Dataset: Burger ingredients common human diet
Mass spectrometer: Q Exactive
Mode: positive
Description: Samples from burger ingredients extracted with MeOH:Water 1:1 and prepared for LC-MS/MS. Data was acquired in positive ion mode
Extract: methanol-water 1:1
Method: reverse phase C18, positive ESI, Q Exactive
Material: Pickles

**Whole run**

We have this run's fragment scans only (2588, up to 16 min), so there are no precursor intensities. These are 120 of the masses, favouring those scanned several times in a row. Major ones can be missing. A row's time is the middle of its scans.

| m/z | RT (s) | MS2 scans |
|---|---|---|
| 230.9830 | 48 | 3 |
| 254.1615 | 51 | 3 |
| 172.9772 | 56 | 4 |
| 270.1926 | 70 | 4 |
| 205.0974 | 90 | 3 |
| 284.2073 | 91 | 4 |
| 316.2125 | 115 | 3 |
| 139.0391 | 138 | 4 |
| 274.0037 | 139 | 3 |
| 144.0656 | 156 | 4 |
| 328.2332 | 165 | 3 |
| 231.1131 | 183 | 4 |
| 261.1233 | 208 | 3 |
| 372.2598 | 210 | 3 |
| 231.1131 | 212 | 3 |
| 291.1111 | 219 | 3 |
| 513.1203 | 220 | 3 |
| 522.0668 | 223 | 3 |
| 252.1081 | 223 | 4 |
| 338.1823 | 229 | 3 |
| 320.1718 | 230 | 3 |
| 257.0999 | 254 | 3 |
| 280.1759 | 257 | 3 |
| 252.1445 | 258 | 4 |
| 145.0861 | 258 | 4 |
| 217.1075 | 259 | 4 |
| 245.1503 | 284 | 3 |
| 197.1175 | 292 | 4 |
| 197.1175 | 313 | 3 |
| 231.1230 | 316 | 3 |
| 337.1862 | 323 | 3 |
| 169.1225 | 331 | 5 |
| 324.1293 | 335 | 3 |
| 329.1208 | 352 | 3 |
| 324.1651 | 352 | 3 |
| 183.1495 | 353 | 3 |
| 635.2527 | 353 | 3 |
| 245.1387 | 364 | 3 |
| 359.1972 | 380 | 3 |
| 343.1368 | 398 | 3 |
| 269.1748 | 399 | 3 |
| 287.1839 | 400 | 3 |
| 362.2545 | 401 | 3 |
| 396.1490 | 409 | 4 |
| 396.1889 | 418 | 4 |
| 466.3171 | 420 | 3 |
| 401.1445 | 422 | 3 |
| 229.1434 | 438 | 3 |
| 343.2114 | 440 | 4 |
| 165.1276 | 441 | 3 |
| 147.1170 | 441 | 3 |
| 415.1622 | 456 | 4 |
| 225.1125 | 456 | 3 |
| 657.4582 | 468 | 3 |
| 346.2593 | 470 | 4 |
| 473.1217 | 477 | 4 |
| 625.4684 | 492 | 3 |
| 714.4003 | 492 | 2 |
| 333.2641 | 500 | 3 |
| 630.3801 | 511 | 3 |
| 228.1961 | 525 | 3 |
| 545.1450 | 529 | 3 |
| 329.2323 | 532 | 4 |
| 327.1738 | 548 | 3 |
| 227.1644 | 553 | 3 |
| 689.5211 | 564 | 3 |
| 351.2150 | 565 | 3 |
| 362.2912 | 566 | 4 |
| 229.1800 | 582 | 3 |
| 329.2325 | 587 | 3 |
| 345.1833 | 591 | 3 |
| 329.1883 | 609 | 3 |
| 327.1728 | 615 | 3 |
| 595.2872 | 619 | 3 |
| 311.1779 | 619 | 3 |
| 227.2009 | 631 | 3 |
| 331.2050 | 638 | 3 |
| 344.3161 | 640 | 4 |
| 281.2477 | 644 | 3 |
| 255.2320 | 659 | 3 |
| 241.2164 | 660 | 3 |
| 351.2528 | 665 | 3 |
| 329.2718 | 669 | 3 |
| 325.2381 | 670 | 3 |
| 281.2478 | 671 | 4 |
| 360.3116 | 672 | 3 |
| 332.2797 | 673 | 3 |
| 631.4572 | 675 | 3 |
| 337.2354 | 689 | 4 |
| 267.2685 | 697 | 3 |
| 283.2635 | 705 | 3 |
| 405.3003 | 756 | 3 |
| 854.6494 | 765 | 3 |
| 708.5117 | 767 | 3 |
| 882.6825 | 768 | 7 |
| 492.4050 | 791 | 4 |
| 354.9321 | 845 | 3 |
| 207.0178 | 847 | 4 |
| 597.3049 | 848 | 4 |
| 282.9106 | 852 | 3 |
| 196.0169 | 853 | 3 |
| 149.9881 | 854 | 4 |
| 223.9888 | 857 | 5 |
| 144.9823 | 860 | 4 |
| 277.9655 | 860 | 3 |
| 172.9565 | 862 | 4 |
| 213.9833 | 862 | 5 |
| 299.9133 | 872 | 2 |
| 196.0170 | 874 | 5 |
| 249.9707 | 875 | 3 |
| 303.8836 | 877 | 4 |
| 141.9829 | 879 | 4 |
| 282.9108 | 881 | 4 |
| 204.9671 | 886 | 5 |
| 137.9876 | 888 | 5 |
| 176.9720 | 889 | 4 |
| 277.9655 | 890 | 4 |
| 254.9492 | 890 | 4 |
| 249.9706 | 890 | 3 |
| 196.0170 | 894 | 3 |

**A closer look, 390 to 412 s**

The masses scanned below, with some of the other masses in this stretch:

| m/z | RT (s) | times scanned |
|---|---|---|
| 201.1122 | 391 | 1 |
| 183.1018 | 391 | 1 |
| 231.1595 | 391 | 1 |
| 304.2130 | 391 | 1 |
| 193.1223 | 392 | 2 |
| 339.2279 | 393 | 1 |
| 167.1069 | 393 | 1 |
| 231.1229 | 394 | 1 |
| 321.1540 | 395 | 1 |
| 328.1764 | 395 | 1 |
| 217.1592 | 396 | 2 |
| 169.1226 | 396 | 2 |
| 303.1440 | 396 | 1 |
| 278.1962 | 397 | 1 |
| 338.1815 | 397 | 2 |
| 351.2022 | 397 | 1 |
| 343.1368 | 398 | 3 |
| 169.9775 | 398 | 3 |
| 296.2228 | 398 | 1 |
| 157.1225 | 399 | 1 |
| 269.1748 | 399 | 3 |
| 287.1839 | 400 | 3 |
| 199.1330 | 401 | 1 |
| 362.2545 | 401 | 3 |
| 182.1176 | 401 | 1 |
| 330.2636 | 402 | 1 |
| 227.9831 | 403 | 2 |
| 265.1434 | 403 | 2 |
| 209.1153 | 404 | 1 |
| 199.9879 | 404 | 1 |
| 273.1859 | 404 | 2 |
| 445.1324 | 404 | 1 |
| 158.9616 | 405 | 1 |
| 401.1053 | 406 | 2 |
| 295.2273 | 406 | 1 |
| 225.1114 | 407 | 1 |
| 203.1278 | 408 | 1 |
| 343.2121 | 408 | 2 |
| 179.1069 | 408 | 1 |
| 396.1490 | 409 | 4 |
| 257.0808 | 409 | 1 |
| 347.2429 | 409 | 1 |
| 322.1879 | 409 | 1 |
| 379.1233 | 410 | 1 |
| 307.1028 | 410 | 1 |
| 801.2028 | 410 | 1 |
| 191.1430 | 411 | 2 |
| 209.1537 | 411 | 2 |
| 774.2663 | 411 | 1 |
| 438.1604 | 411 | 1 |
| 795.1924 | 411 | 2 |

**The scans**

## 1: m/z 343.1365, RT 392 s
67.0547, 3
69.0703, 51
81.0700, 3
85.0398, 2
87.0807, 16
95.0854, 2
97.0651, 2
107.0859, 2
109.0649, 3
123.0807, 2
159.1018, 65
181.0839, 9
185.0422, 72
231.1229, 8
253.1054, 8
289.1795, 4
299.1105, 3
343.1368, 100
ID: Ion C14H24NaO8+, likely [M+Na]+ of C14H24O8; structure open.
Fragment ions: 67.0547 C5H7+; 69.0703 C5H9+; 81.0700 C6H9+; 87.0807 C5H11O+; 109.0649 C7H9O+; 159.1018 C8H15O3+ (C6H9NaO5 lost); 181.0839 C8H14NaO3+ (C6H10O5 lost); 185.0422 C6H10NaO5+ (C8H14O3 lost); 231.1229 C11H19O5+ (C3H5NaO3 lost); 253.1054 C11H18NaO5+ (C3H6O3 lost); 343.1368 C14H24NaO8+ (precursor)

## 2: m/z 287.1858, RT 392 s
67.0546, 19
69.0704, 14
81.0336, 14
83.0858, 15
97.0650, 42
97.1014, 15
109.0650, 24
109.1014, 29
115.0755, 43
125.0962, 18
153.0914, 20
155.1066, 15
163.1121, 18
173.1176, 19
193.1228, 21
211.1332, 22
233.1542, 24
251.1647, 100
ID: Ion C15H27O5+, likely [M+H]+ of C15H26O5; structure open.
Fragment ions: 67.0546 C5H7+; 69.0704 C5H9+; 81.0336 C5H5O+; 83.0858 C6H11+; 97.0650 C6H9O+ (C9H18O4 lost); 97.1014 C7H13+ (C8H14O5 lost); 109.0650 C7H9O+ (C8H18O4 lost); 109.1014 C8H13+ (C7H14O5 lost); 115.0755 C6H11O2+ (C9H16O3 lost); 125.0962 C8H13O+ (C7H14O4 lost); 153.0914 C9H13O2+ (C6H14O3 lost); 155.1066 C9H15O2+ (C6H12O3 lost); 173.1176 C9H17O3+ (C6H10O2 lost); 193.1228 C12H17O2+; 211.1332 C12H19O3+ (C3H8O2 lost); 233.1542 C15H21O2+ (3 H2O lost); 251.1647 C15H23O3+ (2 H2O lost)

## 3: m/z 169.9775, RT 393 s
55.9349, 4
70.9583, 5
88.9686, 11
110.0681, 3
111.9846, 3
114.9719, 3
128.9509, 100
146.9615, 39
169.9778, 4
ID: Reads as inorganic or metal-containing ion.

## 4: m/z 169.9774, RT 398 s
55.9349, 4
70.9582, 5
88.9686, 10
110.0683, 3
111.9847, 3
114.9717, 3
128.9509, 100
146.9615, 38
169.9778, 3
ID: Reads as inorganic or metal-containing ion.

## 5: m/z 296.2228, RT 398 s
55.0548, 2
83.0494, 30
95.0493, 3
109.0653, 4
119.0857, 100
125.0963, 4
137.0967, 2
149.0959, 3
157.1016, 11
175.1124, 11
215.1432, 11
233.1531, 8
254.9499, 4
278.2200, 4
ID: Ion C17H30NO3+, likely [M+NH4]+ of C17H26O3; structure open.
Fragment ions: 83.0494 C5H7O+; 119.0857 C9H11+ (C8H19NO3 lost); 125.0963 C8H13O+ (C9H17NO2 lost); 157.1016 C12H13+; 215.1432 C15H19O+; 233.1531 C15H21O2+

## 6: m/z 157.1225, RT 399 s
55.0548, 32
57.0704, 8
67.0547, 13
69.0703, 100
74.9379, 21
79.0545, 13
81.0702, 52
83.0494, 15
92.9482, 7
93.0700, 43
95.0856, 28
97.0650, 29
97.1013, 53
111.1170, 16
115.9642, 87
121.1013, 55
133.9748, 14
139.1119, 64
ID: Ion C9H17O2+, likely [M+H]+ of C9H16O2; structure open.
Fragment ions: 55.0548 C4H7+ (C5H10O2 lost); 57.0704 C4H9+ (C5H8O2 lost); 67.0547 C5H7+ (C4H10O2 lost); 69.0703 C5H9+ (C4H8O2 lost); 79.0545 C6H7+; 81.0702 C6H9+ (C3H8O2 lost); 83.0494 C5H7O+ (C4H10O lost); 93.0700 C7H9+; 95.0856 C7H11+ (C2H6O2 lost); 97.0650 C6H9O+ (C3H8O lost); 97.1013 C7H13+ (C2H4O2 lost); 111.1170 C8H15+ (CH2O2 lost); 139.1119 C9H15O+ (H2O lost)
Chance of each structure for C9H16O2 [M+H]+: 0.10 Delta-nonalactone, CCCCC1CCCC(=O)O1; 0.08 Allyl hexanoate, C=CCOC(=O)CCCCC; 0.06 Hept-trans-2-en-1-yl acetate, CCCCC=CCOC(C)=O; 0.06 8-ethyloxocan-2-one, CCC1CCCCCC(=O)O1; 0.05 -Nonanolactone, CCCCCC1CCC(=O)O1; 0.65 not listed

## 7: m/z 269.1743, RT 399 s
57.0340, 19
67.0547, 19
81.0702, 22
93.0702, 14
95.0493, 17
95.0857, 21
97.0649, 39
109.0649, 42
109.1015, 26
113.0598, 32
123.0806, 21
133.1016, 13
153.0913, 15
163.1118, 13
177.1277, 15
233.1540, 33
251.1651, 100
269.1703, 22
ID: Ion formula C15H25O4+; adduct and structure open.
Fragment ions: 57.0340 C3H5O+; 67.0547 C5H7+; 81.0702 C6H9+ (C9H16O4 lost); 93.0702 C7H9+ (C8H16O4 lost); 95.0493 C6H7O+ (C9H18O3 lost); 95.0857 C7H11+ (C8H14O4 lost); 97.0649 C6H9O+ (C9H16O3 lost); 109.0649 C7H9O+ (C8H16O3 lost); 109.1015 C8H13+ (C7H12O4 lost); 113.0598 C6H9O2+ (C9H16O2 lost); 123.0806 C8H11O+ (C7H14O3 lost); 153.0913 C9H13O2+ (C6H12O2 lost); 163.1118 C11H15O+ (C4H10O3 lost); 177.1277 C12H17O+ (C3H8O3 lost); 233.1540 C15H21O2+ (2 H2O lost); 251.1651 C15H23O3+ (H2O lost)

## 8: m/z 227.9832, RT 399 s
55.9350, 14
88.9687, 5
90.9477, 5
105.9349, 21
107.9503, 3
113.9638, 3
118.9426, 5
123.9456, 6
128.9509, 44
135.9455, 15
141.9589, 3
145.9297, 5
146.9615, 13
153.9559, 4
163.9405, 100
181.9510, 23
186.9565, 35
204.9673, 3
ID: Reads as inorganic or metal-containing ion.

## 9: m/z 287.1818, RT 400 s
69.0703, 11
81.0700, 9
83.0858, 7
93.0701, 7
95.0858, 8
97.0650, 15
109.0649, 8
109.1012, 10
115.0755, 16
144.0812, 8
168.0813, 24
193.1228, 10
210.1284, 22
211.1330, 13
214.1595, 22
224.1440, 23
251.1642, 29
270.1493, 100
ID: Low-mass fragments fit 109.1012 C8H13+, 95.0858 C7H11+, 93.0701 C7H9+, 83.0858 C6H11+, 81.0700 C6H9+, 69.0703 C5H9+.

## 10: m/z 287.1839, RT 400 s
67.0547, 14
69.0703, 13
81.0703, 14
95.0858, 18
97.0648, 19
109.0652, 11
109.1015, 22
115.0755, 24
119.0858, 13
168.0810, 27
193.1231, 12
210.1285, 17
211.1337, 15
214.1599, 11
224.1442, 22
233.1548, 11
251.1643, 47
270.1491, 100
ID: Ion C15H27O5+, likely [M+H]+ of C15H26O5; structure open.
Fragment ions: 67.0547 C5H7+; 69.0703 C5H9+; 81.0703 C6H9+; 95.0858 C7H11+ (C8H16O5 lost); 97.0648 C6H9O+ (C9H18O4 lost); 109.0652 C7H9O+ (C8H18O4 lost); 109.1015 C8H13+ (C7H14O5 lost); 115.0755 C6H11O2+ (C9H16O3 lost); 119.0858 C9H11+; 193.1231 C12H17O2+; 211.1337 C12H19O3+ (C3H8O2 lost); 233.1548 C15H21O2+ (3 H2O lost); 251.1643 C15H23O3+ (2 H2O lost)

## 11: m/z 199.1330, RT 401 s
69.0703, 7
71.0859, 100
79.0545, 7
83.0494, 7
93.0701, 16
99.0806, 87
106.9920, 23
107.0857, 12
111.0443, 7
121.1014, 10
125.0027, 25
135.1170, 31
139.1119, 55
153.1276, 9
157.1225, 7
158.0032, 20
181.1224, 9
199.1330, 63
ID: Ion formula C11H19O3+; adduct and structure open.
Fragment ions: 69.0703 C5H9+ (C6H10O3 lost); 71.0859 C5H11+ (C6H8O3 lost); 79.0545 C6H7+ (C5H12O3 lost); 83.0494 C5H7O+ (C6H12O2 lost); 93.0701 C7H9+ (C4H10O3 lost); 99.0806 C6H11O+ (C5H8O2 lost); 107.0857 C8H11+ (C3H8O3 lost); 111.0443 C6H7O2+ (C5H12O lost); 139.1119 C9H15O+ (C2H4O2 lost); 153.1276 C10H17O+ (CH2O2 lost); 157.1225 C9H17O2+ (C2H2O lost); 181.1224 C11H17O2+ (H2O lost); 199.1330 C11H19O3+ (precursor)

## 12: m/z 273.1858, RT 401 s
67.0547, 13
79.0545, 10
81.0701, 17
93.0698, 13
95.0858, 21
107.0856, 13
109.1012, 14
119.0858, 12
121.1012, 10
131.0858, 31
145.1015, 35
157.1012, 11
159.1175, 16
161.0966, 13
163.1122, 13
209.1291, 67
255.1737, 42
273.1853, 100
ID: Tentative composition C18H25O2+.
Fragment ions: 67.0547 C5H7+; 79.0545 C6H7+ (C12H18O2 lost); 81.0701 C6H9+ (C12H16O2 lost); 93.0698 C7H9+ (C11H16O2 lost); 95.0858 C7H11+ (C11H14O2 lost); 107.0856 C8H11+ (C10H14O2 lost); 109.1012 C8H13+ (C10H12O2 lost); 119.0858 C9H11+ (C9H14O2 lost); 131.0858 C10H11+ (C8H14O2 lost); 145.1015 C11H13+ (C7H12O2 lost); 157.1012 C12H13+ (C6H12O2 lost); 159.1175 C12H15+ (C6H10O2 lost); 161.0966 C11H13O+ (C7H12O lost); 163.1122 C11H15O+ (C7H10O lost); 255.1737 C18H23O+ (H2O lost); 273.1853 C18H25O2+ (precursor)

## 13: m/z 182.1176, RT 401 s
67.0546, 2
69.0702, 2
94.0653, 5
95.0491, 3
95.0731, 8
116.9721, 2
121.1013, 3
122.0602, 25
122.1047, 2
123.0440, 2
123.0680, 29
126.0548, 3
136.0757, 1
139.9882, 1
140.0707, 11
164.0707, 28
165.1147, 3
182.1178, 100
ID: Ion C10H16NO2+, likely [M+H]+ of C10H15NO2; structure open.
Fragment ions: 67.0546 C5H7+ (C5H9NO2 lost); 69.0702 C5H9+ (C5H7NO2 lost); 94.0653 C6H8N+ (C4H8O2 lost); 95.0491 C6H7O+ (C4H9NO lost); 122.0602 C7H8NO+ (C3H8O lost); 123.0440 C7H7O2+ (C3H9N lost); 123.0680 C7H9NO+•; 126.0548 C6H8NO2+ (C4H8 lost); 136.0757 C8H10NO+ (C2H6O lost); 140.0707 C7H10NO2+ (C3H6 lost); 165.1147 C10H15NO+•; 182.1178 C10H16NO2+ (precursor)
Chance of each structure for C10H15NO2 [M+H]+: 0.18 1-hydroxy-4-methyl-6-(2-methylpropyl)pyridin-2-one, Cc1cc(CC(C)C)n(O)c(=O)c1; 0.04 3-hydroxyimino-1,7,7-trimethylbicyclo[2.2.1]heptan-2-one, CC12CCC(C(=NO)C1=O)C2(C)C; 0.03 3-hydroxyimino-4,6,6-trimethylbicyclo[3.1.1]heptan-2-one, CC1C(=NO)C(=O)C2CC1C2(C)C; 0.03 CC1=CN(O)C(=O)C2C(C)CCC12; 0.72 not listed

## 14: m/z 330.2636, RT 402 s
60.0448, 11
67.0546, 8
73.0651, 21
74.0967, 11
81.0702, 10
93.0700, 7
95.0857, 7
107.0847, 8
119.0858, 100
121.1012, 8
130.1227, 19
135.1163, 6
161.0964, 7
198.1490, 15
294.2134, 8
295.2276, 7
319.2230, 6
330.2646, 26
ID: Ion formula C18H36NO4+; adduct and structure open.
Fragment ions: 67.0546 C5H7+; 73.0651 C4H9O+; 81.0702 C6H9+; 93.0700 C7H9+; 95.0857 C7H11+; 107.0847 C8H11+; 119.0858 C9H11+; 161.0964 C11H13O+; 198.1490 C11H20NO2+ (C7H16O2 lost); 295.2276 C18H31O3+ (H2O + NH3 lost); 330.2646 C18H36NO4+ (precursor)

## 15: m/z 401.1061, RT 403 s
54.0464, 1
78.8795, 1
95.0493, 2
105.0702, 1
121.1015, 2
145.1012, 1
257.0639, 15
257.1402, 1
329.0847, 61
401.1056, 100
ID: Tentative composition C15H22NaO11+.
Fragment ions: 257.0639 C9H14NaO7+ (C6H8O4 lost); 329.0847 C12H18NaO9+ (C3H4O2 lost); 401.1056 C15H22NaO11+ (precursor)

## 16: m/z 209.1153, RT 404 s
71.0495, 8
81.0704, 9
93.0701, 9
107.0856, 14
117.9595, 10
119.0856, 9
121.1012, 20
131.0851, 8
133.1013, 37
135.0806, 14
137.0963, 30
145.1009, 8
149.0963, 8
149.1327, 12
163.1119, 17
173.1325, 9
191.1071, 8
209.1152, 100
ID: Ion C10H18NaO3+, likely [M+Na]+ of C10H18O3; structure open. This ion alone may not settle the call.
Fragment ions: 71.0495 C4H7O+ (C6H11NaO2 lost); 81.0704 C6H9+ (C4H9NaO3 lost); 93.0701 C7H9+; 107.0856 C8H11+; 119.0856 C9H11+; 131.0851 C10H11+; 135.0806 C9H11O+; 137.0963 C9H13O+; 149.0963 C10H13O+; 209.1152 C10H18NaO3+ (precursor)

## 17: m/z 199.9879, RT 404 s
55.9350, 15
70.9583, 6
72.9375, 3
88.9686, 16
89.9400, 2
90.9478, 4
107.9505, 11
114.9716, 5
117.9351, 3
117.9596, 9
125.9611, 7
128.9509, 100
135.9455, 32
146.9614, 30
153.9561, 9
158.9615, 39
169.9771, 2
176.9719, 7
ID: Reads as inorganic or metal-containing ion.

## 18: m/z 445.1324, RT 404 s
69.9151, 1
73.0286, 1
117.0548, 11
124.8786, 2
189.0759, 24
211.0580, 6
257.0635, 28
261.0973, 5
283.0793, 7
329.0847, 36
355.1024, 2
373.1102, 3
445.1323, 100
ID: Ion C17H26NaO12+, likely [M+Na]+ of C17H26O12; structure open.
Fragment ions: 117.0548 C5H9O3+; 189.0759 C8H13O5+; 211.0580 C8H12NaO5+; 257.0635 C9H14NaO7+ (C8H12O5 lost); 261.0973 C11H17O7+ (C6H9NaO5 lost); 283.0793 C11H16NaO7+ (C6H10O5 lost); 329.0847 C12H18NaO9+ (C5H8O3 lost); 355.1024 C16H19O9+; 373.1102 C14H22NaO10+ (C3H4O2 lost); 445.1323 C17H26NaO12+ (precursor)
Chance of each structure for C17H26O12 [M+Na]+: 0.14 CC(O)C(=O)OC(C)C(=O)OC(C)C(=O)OC(C)C(=O)OC(C)C(=O)OCCO (in silico); 0.86 not listed

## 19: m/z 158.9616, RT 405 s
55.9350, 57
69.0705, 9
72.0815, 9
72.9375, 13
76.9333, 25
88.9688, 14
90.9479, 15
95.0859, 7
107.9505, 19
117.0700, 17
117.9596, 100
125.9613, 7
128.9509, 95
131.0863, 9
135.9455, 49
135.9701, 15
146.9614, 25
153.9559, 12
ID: Reads as salt cluster ion.

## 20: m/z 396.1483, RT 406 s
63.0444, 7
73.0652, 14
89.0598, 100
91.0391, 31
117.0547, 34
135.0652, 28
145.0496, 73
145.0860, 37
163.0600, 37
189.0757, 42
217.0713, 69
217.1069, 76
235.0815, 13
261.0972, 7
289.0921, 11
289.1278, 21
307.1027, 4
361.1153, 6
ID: [M+NH4]+ of C15H22O11; best candidate, uncertain: CC(O)C(=O)OC(C)C(=O)OC(C)C(=O)OC(C)C(=O)OC(C)C(=O)O.
Fragment ions: 63.0444 C2H7O2+; 73.0652 C4H9O+; 89.0598 C4H9O2+; 91.0391 C3H7O3+; 117.0547 C5H9O3+; 135.0652 C5H11O4+; 145.0496 C6H9O4+; 145.0860 C7H13O3+; 163.0600 C6H11O5+; 189.0757 C8H13O5+; 217.0713 C9H13O6+ (C6H13NO5 lost); 217.1069 C10H17O5+ (C5H9NO6 lost); 235.0815 C9H15O7+ (C6H11NO4 lost); 261.0972 C11H17O7+ (C4H9NO4 lost); 289.0921 C12H17O8+ (C3H9NO3 lost); 289.1278 C13H21O7+ (C2H5NO4 lost)
Chance of each structure for C15H22O11 [M+NH4]+: 0.64 CC(O)C(=O)OC(C)C(=O)OC(C)C(=O)OC(C)C(=O)OC(C)C(=O)O; 0.36 not listed

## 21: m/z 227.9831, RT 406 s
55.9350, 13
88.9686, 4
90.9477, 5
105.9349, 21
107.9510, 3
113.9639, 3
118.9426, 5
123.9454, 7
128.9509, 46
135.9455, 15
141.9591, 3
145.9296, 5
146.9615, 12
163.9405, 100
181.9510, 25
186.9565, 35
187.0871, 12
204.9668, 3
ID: Reads as inorganic or metal-containing ion.

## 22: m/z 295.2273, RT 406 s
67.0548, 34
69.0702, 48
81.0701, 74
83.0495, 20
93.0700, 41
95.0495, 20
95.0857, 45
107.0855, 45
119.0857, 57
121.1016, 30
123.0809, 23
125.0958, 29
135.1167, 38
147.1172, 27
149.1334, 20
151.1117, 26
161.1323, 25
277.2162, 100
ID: Ion formula C18H31O3+; adduct and structure open.
Fragment ions: 67.0548 C5H7+; 69.0702 C5H9+; 81.0701 C6H9+; 83.0495 C5H7O+; 93.0700 C7H9+; 95.0495 C6H7O+; 95.0857 C7H11+; 107.0855 C8H11+ (C10H20O3 lost); 119.0857 C9H11+ (C9H20O3 lost); 123.0809 C8H11O+ (C10H20O2 lost); 125.0958 C8H13O+ (C10H18O2 lost); 147.1172 C11H15+ (C7H16O3 lost); 149.1334 C11H17+ (C7H14O3 lost); 151.1117 C10H15O+ (C8H16O2 lost); 161.1323 C12H17+ (C6H14O3 lost); 277.2162 C18H29O2+ (H2O lost)

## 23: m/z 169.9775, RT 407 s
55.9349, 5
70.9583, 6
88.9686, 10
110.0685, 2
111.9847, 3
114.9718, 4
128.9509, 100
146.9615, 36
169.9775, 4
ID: Reads as inorganic or metal-containing ion.

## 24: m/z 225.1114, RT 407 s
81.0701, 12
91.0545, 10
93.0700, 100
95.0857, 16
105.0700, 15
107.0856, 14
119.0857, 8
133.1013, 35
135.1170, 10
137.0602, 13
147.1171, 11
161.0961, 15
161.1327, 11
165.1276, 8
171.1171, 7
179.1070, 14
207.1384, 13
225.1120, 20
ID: Ion C12H17O4+, likely [M+H]+ of C12H16O4; structure open.
Fragment ions: 81.0701 C6H9+ (C6H8O4 lost); 91.0545 C7H7+ (C5H10O4 lost); 93.0700 C7H9+ (C5H8O4 lost); 95.0857 C7H11+ (C5H6O4 lost); 105.0700 C8H9+ (C4H8O4 lost); 107.0856 C8H11+ (C4H6O4 lost); 119.0857 C9H11+ (C3H6O4 lost); 137.0602 C8H9O2+ (C4H8O2 lost); 147.1171 C11H15+ (CH2O4 lost); 161.0961 C11H13O+ (CH2O2 + H2O lost); 179.1070 C11H15O2+ (CH2O2 lost); 225.1120 C12H17O4+ (precursor)

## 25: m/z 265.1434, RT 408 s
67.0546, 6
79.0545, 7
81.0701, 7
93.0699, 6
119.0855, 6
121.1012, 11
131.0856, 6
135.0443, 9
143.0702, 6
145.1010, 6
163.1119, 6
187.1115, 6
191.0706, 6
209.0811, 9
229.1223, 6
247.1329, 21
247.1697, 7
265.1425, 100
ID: Ion formula C15H21O4+; adduct and structure open.
Fragment ions: 67.0546 C5H7+ (C10H14O4 lost); 79.0545 C6H7+ (C9H14O4 lost); 81.0701 C6H9+ (C9H12O4 lost); 93.0699 C7H9+ (C8H12O4 lost); 119.0855 C9H11+ (C6H10O4 lost); 131.0856 C10H11+ (C5H10O4 lost); 135.0443 C8H7O2+ (C7H14O2 lost); 143.0702 C7H11O3+ (C8H10O lost); 145.1010 C11H13+ (C4H8O4 lost); 163.1119 C11H15O+ (C4H6O3 lost); 187.1115 C13H15O+ (C2H6O3 lost); 191.0706 C11H11O3+ (C4H10O lost); 209.0811 C11H13O4+ (C4H8 lost); 229.1223 C15H17O2+ (2 H2O lost); 247.1329 C15H19O3+ (H2O lost); 265.1425 C15H21O4+ (precursor)

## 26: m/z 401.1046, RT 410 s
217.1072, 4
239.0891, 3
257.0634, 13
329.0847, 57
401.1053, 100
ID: Elutes with scan 20, and together they fit one molecule, C15H22O11, as [M+NH4]+ there and [M+Na]+ here. So this ion is probably C15H22NaO11+.
Fragment ions: 217.1072 C10H17O5+ (C5H5NaO6 lost); 239.0891 C10H16NaO5+ (C5H6O6 lost); 257.0634 C9H14NaO7+ (C6H8O4 lost); 329.0847 C12H18NaO9+ (C3H4O2 lost); 401.1053 C15H22NaO11+ (precursor)

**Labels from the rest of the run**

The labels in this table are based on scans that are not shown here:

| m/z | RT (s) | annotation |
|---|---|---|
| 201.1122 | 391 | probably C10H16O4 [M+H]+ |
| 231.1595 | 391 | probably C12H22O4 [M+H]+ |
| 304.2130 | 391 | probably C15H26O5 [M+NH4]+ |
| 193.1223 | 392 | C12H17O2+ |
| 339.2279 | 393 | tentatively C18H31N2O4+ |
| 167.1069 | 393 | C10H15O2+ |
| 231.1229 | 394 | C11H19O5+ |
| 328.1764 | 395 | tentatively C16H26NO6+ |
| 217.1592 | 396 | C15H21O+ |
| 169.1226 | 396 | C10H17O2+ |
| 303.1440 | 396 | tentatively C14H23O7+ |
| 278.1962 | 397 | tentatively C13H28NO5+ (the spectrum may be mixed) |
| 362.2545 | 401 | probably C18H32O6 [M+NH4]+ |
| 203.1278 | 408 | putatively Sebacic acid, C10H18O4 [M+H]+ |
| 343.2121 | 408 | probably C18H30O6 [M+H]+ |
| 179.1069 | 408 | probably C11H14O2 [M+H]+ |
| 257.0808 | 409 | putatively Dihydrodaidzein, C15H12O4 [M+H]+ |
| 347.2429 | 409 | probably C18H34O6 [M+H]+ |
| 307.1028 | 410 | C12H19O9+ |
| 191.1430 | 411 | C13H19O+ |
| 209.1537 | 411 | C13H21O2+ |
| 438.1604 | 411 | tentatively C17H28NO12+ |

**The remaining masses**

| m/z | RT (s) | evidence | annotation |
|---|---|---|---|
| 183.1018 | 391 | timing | probably [M+H-H2O]+ of the molecule that gives 201.1122 (C10H16O4) |
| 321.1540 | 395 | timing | probably [M+H]+ of the molecule that gives 343.1368 (C14H24O8) |
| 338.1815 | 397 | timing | probably [M+NH4]+ of the molecule that gives 343.1368 (C14H24O8) |
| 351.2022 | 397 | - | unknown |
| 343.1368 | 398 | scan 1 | probably C14H24O8 [M+Na]+ |
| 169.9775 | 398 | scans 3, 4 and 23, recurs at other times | probably an inorganic or metal-containing ion (perhaps background, or a peak's tail) |
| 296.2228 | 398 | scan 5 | probably C17H26O3 [M+NH4]+ |
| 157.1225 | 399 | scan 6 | probably C9H16O2 [M+H]+ |
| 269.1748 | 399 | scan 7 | C15H25O4+ |
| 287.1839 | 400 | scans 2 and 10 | probably C15H26O5 [M+H]+ |
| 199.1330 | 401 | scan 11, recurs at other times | C11H19O3+ (perhaps background, or a peak's tail) |
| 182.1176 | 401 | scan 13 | probably C10H15NO2 [M+H]+ |
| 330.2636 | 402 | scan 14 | C18H36NO4+ |
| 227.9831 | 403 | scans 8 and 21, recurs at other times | probably an inorganic or metal-containing ion (perhaps background, or a peak's tail) |
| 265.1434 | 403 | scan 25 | C15H21O4+ |
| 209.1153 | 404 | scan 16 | probably C10H18O3 [M+Na]+ |
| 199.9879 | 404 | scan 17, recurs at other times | probably an inorganic or metal-containing ion (perhaps background, or a peak's tail) |
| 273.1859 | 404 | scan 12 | tentatively C18H25O2+ |
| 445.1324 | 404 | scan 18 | probably C17H26O12 [M+Na]+ |
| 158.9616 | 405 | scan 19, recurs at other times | probably a salt cluster ion (perhaps background, or a peak's tail) |
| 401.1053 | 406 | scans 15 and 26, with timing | probably [M+Na]+ of the molecule that gives 396.1490 (C15H22O11), usually a lab contaminant |
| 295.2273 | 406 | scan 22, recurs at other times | C18H31O3+ (perhaps background, or a peak's tail) |
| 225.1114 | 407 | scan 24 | probably C12H16O4 [M+H]+ |
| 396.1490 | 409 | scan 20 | tentatively CC(O)C(=O)OC(C)C(=O)OC(C)C(=O)OC(C)C(=O)OC(C)C(=O)O, C15H22O11 [M+NH4]+, usually a lab contaminant |
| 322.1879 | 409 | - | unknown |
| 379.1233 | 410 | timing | probably [M+H]+ of the molecule that gives 396.1490 (C15H22O11), usually a lab contaminant |
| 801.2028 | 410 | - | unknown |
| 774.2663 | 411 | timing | probably [2M+NH4]+ of the molecule that gives 396.1490 (C15H22O11), usually a lab contaminant |
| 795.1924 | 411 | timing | probably [2M+K]+ of the molecule that gives 396.1490 (C15H22O11), usually a lab contaminant |

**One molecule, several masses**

- At 391 s, 2 masses probably come from one molecule, C10H16O4: 201.1122 [M+H]+ and 183.1018 [M+H-H2O]+.
- At 398 s, 3 masses probably come from one molecule, C14H24O8: 343.1368 [M+Na]+, 321.1540 [M+H]+ and 338.1815 [M+NH4]+.
- At 409 s, 5 masses probably come from one molecule, tentatively CC(O)C(=O)OC(C)C(=O)OC(C)C(=O)OC(C)C(=O)OC(C)C(=O)O (C15H22O11), usually a lab contaminant: 396.1490 [M+NH4]+, 379.1233 [M+H]+, 401.1053 [M+Na]+, 774.2663 [2M+NH4]+ and 795.1924 [2M+K]+.